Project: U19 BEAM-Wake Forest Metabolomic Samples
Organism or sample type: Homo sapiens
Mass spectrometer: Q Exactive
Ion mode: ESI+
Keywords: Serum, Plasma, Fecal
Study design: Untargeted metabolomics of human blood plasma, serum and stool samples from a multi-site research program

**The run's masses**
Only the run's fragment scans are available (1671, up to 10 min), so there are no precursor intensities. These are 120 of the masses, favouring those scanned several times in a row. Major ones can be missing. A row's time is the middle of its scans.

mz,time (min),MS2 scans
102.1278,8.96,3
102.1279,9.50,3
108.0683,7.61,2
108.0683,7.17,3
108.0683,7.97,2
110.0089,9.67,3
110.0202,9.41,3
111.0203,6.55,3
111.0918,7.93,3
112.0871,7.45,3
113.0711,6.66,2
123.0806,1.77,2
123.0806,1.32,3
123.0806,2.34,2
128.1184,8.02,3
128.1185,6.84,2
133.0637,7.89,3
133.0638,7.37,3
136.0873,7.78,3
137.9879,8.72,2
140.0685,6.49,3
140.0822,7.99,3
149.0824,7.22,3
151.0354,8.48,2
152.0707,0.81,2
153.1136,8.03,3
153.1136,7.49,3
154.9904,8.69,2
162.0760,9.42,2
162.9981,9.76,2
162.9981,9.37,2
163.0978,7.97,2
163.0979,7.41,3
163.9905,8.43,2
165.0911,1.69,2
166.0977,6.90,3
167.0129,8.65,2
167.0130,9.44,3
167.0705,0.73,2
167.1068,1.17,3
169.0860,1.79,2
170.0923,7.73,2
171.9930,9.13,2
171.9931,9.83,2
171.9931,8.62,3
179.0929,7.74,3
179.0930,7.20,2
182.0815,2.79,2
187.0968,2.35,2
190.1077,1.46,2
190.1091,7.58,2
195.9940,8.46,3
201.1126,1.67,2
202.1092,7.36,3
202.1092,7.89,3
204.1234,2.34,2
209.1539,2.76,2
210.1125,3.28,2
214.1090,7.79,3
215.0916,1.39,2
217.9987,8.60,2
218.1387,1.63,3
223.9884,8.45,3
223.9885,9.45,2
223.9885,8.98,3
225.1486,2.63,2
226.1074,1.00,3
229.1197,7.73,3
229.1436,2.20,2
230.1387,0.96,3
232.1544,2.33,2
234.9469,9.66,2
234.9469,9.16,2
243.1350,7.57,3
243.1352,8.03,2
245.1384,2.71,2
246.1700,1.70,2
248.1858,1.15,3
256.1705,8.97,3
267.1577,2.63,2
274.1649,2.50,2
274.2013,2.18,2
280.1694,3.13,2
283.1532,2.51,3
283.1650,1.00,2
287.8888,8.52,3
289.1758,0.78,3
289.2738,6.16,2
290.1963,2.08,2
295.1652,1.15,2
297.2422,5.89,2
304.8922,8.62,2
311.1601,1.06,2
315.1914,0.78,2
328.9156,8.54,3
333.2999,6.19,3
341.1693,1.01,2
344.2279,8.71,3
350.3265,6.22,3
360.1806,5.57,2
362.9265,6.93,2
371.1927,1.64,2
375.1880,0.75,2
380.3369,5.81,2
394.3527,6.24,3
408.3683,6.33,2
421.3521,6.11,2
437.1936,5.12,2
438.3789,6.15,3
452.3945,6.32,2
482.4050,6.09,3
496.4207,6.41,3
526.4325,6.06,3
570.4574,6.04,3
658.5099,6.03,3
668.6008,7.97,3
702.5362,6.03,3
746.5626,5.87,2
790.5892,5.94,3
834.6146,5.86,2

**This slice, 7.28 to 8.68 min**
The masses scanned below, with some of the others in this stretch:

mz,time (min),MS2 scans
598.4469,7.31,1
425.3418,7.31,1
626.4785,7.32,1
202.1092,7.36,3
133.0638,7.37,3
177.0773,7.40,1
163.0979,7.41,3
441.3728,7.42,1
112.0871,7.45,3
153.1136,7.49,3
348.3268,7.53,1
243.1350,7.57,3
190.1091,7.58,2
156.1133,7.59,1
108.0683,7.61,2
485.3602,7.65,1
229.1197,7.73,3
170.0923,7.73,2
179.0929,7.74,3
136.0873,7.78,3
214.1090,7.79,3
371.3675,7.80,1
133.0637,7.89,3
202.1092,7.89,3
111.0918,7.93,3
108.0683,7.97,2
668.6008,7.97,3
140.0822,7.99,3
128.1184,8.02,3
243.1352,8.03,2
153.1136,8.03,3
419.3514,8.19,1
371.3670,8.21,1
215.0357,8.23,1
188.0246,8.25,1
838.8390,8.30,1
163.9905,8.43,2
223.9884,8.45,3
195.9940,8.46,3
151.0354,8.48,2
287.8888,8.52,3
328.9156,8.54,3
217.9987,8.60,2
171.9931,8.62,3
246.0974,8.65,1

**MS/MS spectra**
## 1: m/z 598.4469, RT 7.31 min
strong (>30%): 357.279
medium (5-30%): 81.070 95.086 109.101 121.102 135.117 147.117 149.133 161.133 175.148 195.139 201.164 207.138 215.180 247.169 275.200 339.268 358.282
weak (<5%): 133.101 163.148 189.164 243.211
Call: Assigned product ions: 357.279 C24H37O2+, 215.180 C16H23+, 175.148 C13H19+, 161.133 C12H17+. Ion C37H60NO5+, likely [M+NH4]+ of C37H56O5; structure open. (p = 0.75)

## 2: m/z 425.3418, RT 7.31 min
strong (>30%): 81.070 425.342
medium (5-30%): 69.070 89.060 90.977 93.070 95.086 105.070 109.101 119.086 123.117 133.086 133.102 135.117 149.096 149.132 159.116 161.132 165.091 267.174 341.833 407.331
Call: Assigned product ions: 133.102 C10H13+, 109.101 C8H13+, 95.086 C7H11+, 81.070 C6H9+. Composition C29H45O2+; not identified further. (p = 0.99)

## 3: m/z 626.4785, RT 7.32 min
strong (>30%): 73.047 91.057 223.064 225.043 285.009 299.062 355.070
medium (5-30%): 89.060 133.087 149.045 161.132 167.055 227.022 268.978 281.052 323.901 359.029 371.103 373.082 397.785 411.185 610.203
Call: By mass alone: 161.132 C12H17+, 133.087 C6H13O3+, 89.060 C4H9O2+.

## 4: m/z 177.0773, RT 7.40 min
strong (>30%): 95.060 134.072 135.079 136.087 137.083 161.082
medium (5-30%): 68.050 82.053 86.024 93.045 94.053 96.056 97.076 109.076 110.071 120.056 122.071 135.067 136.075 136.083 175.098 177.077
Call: Fragment formulas: 134.072 C7H8N3+, 122.071 C6H8N3+, 95.060 C5H7N2+. Best ion formula, uncertain: C8H9N4O+. (p = 0.85)

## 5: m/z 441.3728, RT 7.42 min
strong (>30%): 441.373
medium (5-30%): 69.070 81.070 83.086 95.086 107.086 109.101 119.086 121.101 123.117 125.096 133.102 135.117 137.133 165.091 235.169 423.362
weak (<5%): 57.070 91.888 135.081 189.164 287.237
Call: Fragments: 109.101 C8H13+, 95.086 C7H11+. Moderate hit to 11-oxo-alpha-amyrin, CC1CCC2(C)CCC3(C)C(=CC(=O)C4C5(C)CCC(O)C(C)(C)C5CCC43C)C2C1C; C30H48O2 as [M+H]+. The formula is firmer than the structure. (Lipids and lipid-like molecules / Prenol lipids)

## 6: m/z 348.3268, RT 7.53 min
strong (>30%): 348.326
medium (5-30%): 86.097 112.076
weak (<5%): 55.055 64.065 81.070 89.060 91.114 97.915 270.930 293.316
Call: Assigned ions: 112.076 C6H10NO+, 86.097 C5H12N+, 81.070 C6H9+, 55.055 C4H7+. Composition C23H42NO+; not identified further. (p = 0.91)

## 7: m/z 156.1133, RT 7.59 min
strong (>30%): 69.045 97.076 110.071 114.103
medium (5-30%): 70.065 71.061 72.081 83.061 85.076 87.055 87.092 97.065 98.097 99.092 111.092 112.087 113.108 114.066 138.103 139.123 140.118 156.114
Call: Ion C7H14N3O+, likely [M+H]+ of C7H13N3O; structure open. (p = 0.85)

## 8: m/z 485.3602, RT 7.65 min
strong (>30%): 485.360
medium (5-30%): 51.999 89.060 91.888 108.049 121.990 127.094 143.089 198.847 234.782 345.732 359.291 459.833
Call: Composition C29H50NaO4+; not identified further. Another ion of the same compound would help confirm this.

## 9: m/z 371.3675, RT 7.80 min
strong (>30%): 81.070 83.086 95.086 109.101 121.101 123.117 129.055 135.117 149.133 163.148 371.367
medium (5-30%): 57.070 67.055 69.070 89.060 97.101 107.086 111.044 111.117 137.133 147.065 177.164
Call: Assigned product ions: 95.086 C7H11+, 81.070 C6H9+. Composition C27H47+; not identified further. (p = 1.00) Class: Steroids and steroid derivatives.

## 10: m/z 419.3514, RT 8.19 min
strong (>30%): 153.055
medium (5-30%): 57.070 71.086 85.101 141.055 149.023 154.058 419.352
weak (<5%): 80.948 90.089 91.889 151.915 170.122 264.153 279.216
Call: Fragment formulas: 153.055 C8H9O3+, 141.055 C7H9O3+, 85.101 C6H13+, 71.086 C5H11+, 57.070 C4H9+. Ion C27H47O3+, likely [M+H]+ of C27H46O3; structure open. (p = 0.86).
Ranked candidates for C27H46O3 [M+H]+:
  CCCCCCCCCCCCCCCCCCCCC1=CC(=O)C=C(OC)C1=O (in silico) 0.08
  COc1c(O)cc(O)cc1CCC(C)CCCC(C)CCCC(C)CCC=C(C)C 0.04
  something else 0.88

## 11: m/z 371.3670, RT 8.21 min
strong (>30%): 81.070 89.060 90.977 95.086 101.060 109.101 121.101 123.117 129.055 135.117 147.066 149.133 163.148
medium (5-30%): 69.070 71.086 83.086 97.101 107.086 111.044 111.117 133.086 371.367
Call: Assigned product ions: 163.148 C12H19+, 149.133 C11H17+, 135.117 C10H15+, 109.101 C8H13+, 95.086 C7H11+, 81.070 C6H9+. Composition C27H47+; not identified further. (p = 1.00) Class: Steroids and steroid derivatives.

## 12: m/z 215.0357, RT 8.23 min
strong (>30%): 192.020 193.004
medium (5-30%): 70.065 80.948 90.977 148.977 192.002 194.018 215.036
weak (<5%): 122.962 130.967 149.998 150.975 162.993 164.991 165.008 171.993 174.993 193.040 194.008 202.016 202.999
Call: Likely iron adduct ion: FeC6H13N3O2+. (p = 0.86)

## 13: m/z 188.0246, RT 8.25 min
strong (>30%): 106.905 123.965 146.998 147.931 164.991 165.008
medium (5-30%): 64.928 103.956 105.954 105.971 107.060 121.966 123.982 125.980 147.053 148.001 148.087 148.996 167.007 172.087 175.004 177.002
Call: Likely iron adduct ion: FeC5H12N2O2+. (p = 0.65)

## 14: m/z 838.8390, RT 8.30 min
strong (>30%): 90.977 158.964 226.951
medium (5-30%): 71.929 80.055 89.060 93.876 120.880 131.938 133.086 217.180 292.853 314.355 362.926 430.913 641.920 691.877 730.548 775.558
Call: By mass alone: 133.086 C6H13O3+, 89.060 C4H9O2+.

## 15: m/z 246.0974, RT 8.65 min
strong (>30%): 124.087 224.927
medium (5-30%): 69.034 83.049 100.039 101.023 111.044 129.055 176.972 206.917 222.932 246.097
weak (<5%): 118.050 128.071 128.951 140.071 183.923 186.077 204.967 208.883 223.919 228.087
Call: Precursor loses C6H10O4 to 100.039. By mass alone: 124.087 C6H10N3+, 111.044 C6H7O2+, 100.039 C4H6NO2+, 83.049 C5H7O+, 69.034 C4H5O+.

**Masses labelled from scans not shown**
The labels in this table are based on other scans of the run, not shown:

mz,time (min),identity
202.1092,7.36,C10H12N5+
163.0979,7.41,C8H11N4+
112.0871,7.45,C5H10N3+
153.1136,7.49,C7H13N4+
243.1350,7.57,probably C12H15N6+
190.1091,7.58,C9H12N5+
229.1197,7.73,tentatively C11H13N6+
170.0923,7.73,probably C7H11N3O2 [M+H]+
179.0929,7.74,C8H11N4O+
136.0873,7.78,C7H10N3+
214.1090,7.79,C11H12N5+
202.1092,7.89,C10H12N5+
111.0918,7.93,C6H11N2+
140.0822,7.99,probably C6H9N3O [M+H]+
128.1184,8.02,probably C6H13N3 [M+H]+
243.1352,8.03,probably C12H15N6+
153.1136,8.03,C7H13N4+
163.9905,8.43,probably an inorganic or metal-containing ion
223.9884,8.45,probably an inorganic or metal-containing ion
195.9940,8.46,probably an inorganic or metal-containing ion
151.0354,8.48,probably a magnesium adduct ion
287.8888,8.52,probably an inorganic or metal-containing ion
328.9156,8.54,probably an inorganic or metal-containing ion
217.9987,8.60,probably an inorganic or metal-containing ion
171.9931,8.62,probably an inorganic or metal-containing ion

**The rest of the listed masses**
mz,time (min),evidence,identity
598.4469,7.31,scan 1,probably C37H56O5 [M+NH4]+
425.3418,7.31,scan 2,C29H45O2+
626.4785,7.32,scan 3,unassigned
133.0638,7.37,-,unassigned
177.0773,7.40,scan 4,tentatively C8H9N4O+
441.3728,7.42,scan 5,"tentatively 11-oxo-alpha-amyrin or an isomer, C30H48O2 [M+H]+"
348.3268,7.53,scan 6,C23H42NO+
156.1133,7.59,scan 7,probably C7H13N3O [M+H]+
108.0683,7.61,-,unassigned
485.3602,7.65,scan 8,probably C29H50NaO4+
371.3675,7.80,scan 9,C27H47+
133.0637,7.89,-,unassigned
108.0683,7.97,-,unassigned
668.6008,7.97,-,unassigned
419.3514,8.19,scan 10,probably C27H46O3 [M+H]+
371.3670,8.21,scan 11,C27H47+
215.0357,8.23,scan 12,probably an iron adduct ion
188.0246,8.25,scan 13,probably an iron adduct ion
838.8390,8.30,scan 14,unassigned
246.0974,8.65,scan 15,unassigned